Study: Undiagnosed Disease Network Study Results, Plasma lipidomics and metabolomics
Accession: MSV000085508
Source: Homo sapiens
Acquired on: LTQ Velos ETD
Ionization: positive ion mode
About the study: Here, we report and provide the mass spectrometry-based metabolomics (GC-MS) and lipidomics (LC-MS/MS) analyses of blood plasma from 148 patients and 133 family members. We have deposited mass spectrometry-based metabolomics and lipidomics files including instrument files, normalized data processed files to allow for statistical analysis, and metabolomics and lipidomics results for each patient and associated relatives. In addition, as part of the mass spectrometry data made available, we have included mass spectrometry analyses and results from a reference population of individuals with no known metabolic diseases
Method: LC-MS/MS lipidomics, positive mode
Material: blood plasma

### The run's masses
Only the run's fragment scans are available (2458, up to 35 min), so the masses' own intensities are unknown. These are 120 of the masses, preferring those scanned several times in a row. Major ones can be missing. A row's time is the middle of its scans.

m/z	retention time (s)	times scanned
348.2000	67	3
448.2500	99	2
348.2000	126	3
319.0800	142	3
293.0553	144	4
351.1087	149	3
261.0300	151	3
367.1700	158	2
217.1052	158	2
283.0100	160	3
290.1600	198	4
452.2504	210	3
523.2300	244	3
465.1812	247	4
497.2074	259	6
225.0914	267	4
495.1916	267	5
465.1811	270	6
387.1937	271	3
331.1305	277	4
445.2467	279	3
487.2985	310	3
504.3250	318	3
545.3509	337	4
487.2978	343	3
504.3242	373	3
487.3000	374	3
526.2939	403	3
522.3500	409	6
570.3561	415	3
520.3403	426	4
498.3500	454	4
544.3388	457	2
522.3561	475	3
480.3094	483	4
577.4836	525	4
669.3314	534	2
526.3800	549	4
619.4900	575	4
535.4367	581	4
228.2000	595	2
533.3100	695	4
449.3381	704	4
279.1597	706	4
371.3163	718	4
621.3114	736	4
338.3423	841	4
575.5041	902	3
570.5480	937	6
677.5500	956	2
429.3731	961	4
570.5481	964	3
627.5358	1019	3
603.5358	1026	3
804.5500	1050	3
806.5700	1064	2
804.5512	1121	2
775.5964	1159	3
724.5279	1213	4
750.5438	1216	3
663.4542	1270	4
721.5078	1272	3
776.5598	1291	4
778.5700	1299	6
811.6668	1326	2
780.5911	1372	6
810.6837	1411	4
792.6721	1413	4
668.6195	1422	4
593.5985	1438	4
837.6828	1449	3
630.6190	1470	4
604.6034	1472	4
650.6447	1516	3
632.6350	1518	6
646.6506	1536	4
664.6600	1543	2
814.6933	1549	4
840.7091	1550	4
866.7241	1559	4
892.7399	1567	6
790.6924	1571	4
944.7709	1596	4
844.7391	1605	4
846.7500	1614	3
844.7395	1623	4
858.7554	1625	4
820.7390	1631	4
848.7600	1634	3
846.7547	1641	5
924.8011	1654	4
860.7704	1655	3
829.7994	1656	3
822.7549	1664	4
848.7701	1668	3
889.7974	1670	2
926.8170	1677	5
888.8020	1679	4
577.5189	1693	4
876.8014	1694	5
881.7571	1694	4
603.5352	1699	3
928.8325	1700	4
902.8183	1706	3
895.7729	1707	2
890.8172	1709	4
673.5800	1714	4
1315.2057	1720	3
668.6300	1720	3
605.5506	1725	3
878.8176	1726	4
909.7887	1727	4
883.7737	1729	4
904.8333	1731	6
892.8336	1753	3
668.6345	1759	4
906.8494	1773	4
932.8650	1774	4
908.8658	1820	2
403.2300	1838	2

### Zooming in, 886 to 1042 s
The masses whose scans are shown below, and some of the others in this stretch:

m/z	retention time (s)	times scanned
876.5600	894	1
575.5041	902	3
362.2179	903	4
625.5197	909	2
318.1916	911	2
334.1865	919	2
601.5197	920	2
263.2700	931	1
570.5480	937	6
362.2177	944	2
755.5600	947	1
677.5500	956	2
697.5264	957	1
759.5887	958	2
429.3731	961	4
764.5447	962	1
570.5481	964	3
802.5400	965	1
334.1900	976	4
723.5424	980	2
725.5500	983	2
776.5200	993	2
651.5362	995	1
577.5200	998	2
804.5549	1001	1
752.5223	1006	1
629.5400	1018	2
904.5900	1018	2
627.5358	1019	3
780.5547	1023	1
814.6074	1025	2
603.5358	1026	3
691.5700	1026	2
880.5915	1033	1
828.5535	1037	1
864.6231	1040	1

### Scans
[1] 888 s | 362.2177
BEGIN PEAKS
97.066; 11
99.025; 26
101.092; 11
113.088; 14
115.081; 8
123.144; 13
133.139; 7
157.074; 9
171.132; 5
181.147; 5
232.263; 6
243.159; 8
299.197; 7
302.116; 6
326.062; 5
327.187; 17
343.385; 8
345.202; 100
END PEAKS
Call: The ion is C17H32NO7+. This scan alone may not settle the call.

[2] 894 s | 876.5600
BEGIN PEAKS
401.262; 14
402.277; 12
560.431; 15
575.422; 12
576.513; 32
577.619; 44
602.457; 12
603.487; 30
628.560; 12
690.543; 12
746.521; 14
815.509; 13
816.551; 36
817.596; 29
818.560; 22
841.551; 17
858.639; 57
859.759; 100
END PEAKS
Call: Best ion formula, uncertain: C45H83NO13P+. This scan alone may not settle the call.

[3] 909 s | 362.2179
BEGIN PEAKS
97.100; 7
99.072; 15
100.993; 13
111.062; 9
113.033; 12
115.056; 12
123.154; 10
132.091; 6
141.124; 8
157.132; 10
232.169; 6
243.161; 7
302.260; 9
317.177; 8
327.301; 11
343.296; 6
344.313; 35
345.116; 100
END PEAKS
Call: The ion is C17H32NO7+. This scan alone may not settle the call.

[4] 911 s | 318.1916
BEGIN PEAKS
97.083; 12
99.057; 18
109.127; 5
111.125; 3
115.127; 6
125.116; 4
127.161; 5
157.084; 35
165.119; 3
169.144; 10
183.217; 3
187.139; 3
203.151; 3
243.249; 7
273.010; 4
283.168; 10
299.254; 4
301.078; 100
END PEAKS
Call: The ion is C15H28NO6+. This scan alone may not settle the call. Some main peaks are unassigned, so the spectrum may be mixed.

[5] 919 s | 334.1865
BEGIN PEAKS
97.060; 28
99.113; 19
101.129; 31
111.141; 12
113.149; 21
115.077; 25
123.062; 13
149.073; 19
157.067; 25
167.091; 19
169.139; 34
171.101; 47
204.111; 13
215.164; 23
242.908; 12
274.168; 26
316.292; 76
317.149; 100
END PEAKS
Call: Best ion formula, uncertain: C15H28NO7+.

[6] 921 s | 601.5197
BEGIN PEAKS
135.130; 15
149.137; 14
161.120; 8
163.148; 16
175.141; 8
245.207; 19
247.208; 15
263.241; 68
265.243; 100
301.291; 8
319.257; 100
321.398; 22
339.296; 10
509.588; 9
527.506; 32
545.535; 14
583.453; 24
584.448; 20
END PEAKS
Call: Best ion formula, uncertain: C39H69O4+.

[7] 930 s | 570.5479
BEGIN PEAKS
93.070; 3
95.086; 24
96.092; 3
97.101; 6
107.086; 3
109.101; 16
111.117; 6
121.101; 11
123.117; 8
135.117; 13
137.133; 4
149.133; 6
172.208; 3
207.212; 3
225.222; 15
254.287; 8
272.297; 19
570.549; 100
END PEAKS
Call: Fragments with one fitting formula: 149.133 C11H17+, 137.133 C10H17+, 135.117 C10H15+, 123.117 C9H15+, 121.101 C9H13+, 111.117 C8H15+, 109.101 C8H13+, 107.086 C8H11+, 97.101 C7H13+, 95.086 C7H11+, 93.070 C7H9+.

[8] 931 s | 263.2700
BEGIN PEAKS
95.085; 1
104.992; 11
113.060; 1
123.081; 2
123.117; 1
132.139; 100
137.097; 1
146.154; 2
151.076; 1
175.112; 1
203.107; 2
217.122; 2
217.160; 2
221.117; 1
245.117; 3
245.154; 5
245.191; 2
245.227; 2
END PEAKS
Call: Best ion formula, uncertain: C14H35N2O2+. Estimated probability 0.74.
Peak formulas, by exact mass:
  132.139: C7H18NO+ (loss of C7H17NO)

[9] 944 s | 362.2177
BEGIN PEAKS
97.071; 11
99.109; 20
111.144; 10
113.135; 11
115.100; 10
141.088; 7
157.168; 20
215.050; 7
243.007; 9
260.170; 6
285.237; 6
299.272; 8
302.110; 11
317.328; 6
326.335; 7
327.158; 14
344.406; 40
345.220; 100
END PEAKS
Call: The ion is C17H32NO7+. This scan alone may not settle the call.

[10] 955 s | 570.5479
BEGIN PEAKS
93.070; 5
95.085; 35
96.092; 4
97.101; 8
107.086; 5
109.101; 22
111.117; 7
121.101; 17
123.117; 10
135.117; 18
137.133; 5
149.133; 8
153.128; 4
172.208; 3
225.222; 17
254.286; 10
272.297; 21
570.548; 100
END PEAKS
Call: Fragments with one fitting formula: 153.128 C10H17O+, 149.133 C11H17+, 137.133 C10H17+, 135.117 C10H15+, 123.117 C9H15+, 121.101 C9H13+, 111.117 C8H15+, 109.101 C8H13+, 107.086 C8H11+, 97.101 C7H13+, 95.085 C7H11+, 93.070 C7H9+.

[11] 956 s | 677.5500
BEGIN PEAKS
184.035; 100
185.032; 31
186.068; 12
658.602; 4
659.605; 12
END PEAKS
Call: Likely inorganic or metal-containing ion. This scan alone may not settle the call. Estimated probability 0.78.

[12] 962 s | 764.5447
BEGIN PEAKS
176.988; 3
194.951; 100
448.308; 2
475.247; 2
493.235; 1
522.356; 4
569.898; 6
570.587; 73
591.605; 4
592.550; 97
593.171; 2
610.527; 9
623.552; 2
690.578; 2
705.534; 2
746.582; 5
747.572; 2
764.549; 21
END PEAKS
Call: Best ion formula, uncertain: C40H79NO10P+. This scan alone may not settle the call.

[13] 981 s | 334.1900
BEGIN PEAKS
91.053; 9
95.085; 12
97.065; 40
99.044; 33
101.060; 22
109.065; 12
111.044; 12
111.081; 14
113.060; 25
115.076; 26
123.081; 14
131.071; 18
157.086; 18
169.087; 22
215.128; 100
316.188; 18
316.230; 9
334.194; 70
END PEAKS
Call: Fragments with one fitting formula: 169.087 C9H13O3+, 131.071 C6H11O3+, 123.081 C8H11O+, 115.076 C6H11O2+, 113.060 C6H9O2+, 111.081 C7H11O+, 111.044 C6H7O2+, 109.065 C7H9O+, 101.060 C5H9O2+, 99.044 C5H7O2+, 97.065 C6H9O+, 95.085 C7H11+.

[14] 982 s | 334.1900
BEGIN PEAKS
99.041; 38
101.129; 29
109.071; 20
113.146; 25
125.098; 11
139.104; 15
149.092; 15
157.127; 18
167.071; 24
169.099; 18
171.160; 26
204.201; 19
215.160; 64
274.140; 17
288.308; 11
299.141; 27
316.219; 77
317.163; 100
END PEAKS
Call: Precursor loses NH3 to 317.163. Fragments with one fitting formula: 171.160 C8H19N4+, 149.092 C5H13N2O3+.

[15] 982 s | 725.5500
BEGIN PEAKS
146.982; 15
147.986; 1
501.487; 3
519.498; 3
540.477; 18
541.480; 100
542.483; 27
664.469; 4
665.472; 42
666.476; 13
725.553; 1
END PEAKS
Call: Tentatively the lipid SM 34:2;O2 (C39H77N2O6P, [M+Na]+). What was isolated is the M+2 isotope of that ion. Estimated probability 0.58.

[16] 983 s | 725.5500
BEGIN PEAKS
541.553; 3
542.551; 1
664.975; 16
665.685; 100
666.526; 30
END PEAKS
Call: Best ion formula, uncertain: C39H77N2NaO6P+. What was isolated is the M+2 isotope of that ion.

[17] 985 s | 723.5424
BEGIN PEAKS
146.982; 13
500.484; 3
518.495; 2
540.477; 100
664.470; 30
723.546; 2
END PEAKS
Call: Tentatively the lipid SM 34:2;O2 (C39H77N2O6P, [M+Na]+). Estimated probability 0.54.
Peak formulas, by exact mass:
  146.982: C2H5NaO4P+
  664.470: C36H68NNaO6P+ (loss of C3H9N)
  723.546: C39H77N2NaO6P+ precursor

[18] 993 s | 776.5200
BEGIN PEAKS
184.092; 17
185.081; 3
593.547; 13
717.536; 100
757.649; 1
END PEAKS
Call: The ion is C42H76NNaO8P+. This scan alone may not settle the call.

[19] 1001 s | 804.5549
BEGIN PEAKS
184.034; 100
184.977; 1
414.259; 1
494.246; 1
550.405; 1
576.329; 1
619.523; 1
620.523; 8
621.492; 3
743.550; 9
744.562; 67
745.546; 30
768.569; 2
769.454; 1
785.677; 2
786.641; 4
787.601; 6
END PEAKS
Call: Best ion formula, uncertain: C46H79NO8P+. This scan alone may not settle the call.

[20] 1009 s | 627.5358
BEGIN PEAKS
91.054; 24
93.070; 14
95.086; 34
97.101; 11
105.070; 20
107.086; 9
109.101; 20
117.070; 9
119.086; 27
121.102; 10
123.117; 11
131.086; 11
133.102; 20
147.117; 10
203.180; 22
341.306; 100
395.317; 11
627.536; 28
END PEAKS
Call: Best ion formula, uncertain: C41H71O4+.
Peak formulas, by exact mass:
  91.054: C7H7+
  93.070: C7H9+
  95.086: C7H11+
  97.101: C7H13+
  105.070: C8H9+
  107.086: C8H11+
  109.101: C8H13+
  117.070: C9H9+
  119.086: C9H11+
  121.102: C9H13+
  123.117: C9H15+
  131.086: C10H11+
  133.102: C10H13+
  147.117: C11H15+
  203.180: C15H23+
  341.306: C21H41O3+
  395.317: C24H43O4+
  627.536: C41H71O4+ precursor

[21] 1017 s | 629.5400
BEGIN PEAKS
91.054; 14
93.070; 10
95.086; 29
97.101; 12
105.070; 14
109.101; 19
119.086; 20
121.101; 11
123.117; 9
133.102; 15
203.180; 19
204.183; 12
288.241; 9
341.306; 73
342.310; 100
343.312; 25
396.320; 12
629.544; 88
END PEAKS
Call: Fragments with one fitting formula: 133.102 C10H13+, 123.117 C9H15+, 121.101 C9H13+, 119.086 C9H11+, 109.101 C8H13+, 105.070 C8H9+, 97.101 C7H13+, 95.086 C7H11+, 93.070 C7H9+, 91.054 C7H7+.

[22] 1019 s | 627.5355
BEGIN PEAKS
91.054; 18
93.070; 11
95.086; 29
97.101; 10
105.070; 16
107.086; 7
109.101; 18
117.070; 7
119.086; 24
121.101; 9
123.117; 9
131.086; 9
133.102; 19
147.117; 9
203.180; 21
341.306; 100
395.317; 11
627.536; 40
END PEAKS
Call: Best ion formula, uncertain: C41H71O4+.
Peak formulas, by exact mass:
  91.054: C7H7+
  93.070: C7H9+
  95.086: C7H11+
  97.101: C7H13+
  105.070: C8H9+
  107.086: C8H11+
  109.101: C8H13+
  117.070: C9H9+
  119.086: C9H11+
  121.101: C9H13+
  123.117: C9H15+
  131.086: C10H11+
  133.102: C10H13+
  147.117: C11H15+
  203.180: C15H23+
  341.306: C21H41O3+
  395.317: C24H43O4+
  627.536: C41H71O4+ precursor

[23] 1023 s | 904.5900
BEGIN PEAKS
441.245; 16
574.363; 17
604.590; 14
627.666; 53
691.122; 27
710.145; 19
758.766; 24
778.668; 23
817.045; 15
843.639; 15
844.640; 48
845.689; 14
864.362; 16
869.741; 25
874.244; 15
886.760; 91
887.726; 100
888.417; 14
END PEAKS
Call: Best ion formula, uncertain: C47H87NO13P+. This scan alone may not settle the call. Some main peaks are unassigned, so the spectrum may be mixed.

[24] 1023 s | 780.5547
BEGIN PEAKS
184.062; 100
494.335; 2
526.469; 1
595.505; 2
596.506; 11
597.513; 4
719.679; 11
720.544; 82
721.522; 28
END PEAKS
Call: The ion is C44H79NO8P+. This scan alone may not settle the call.

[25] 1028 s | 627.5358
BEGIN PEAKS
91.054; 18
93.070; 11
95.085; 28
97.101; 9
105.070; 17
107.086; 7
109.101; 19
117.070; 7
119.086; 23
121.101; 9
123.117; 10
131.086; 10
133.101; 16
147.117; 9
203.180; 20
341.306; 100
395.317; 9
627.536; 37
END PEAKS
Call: Best ion formula, uncertain: C41H71O4+.
Peak formulas, by exact mass:
  91.054: C7H7+
  93.070: C7H9+
  95.085: C7H11+
  97.101: C7H13+
  105.070: C8H9+
  107.086: C8H11+
  109.101: C8H13+
  117.070: C9H9+
  119.086: C9H11+
  121.101: C9H13+
  123.117: C9H15+
  131.086: C10H11+
  133.101: C10H13+
  147.117: C11H15+
  203.180: C15H23+
  341.306: C21H41O3+
  395.317: C24H43O4+
  627.536: C41H71O4+ precursor

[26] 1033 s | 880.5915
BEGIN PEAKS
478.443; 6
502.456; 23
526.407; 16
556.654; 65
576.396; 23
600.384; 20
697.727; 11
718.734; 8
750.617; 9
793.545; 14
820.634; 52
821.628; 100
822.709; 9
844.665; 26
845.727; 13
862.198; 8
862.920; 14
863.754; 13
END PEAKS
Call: Best ion formula, uncertain: C45H87NO13P+.

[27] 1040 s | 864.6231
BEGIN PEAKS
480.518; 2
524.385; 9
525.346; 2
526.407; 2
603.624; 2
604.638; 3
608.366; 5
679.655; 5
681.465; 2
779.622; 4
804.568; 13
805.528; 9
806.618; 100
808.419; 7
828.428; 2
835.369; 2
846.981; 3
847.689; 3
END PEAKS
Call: Best ion formula, uncertain: C46H90NO11S+. This scan alone may not settle the call. Estimated probability 0.70.
Peak formulas, by exact mass:
  804.568: C43H82NO10S+ (loss of C3H8O)
  806.618: C44H88NO9S+ (loss of C2H2O2)

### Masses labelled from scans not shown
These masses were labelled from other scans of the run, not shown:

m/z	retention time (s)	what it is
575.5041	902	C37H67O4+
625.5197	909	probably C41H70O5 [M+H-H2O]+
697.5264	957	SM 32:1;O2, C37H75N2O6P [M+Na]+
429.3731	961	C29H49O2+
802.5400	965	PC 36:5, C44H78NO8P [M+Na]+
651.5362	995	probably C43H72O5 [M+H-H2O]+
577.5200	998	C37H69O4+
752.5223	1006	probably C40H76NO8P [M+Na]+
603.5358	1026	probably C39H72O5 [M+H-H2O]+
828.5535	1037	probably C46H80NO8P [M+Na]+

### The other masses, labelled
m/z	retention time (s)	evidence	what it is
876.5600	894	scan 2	tentatively C45H83NO13P+
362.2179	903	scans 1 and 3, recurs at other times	probably C17H32NO7+ (perhaps background, or a peak's tail)
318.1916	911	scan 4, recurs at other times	probably C15H28NO6+ (the spectrum may be mixed) (perhaps background, or a peak's tail)
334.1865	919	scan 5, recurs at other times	tentatively C15H28NO7+ (perhaps background, or a peak's tail)
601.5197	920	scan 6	tentatively C39H69O4+
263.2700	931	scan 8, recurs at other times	tentatively C14H35N2O2+ (perhaps background, or a peak's tail)
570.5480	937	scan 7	unassigned
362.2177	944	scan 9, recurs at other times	probably C17H32NO7+ (perhaps background, or a peak's tail)
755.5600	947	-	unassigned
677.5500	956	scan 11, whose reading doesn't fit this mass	unassigned
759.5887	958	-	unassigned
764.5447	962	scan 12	tentatively C40H79NO10P+
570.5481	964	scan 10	unassigned
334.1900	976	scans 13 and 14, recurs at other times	unassigned (perhaps background, or a peak's tail)
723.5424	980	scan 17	tentatively SM 34:2;O2, C39H77N2O6P [M+Na]+
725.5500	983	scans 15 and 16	perhaps an isotope peak of C39H77N2NaO6P+
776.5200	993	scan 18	probably C42H76NNaO8P+
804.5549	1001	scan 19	tentatively C46H79NO8P+
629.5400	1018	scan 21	unassigned
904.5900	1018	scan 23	tentatively C47H87NO13P+ (the spectrum may be mixed)
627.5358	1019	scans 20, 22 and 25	tentatively C41H71O4+
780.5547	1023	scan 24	probably C44H79NO8P+
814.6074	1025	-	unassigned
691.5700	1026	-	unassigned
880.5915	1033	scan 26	tentatively C45H87NO13P+
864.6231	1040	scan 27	tentatively C46H90NO11S+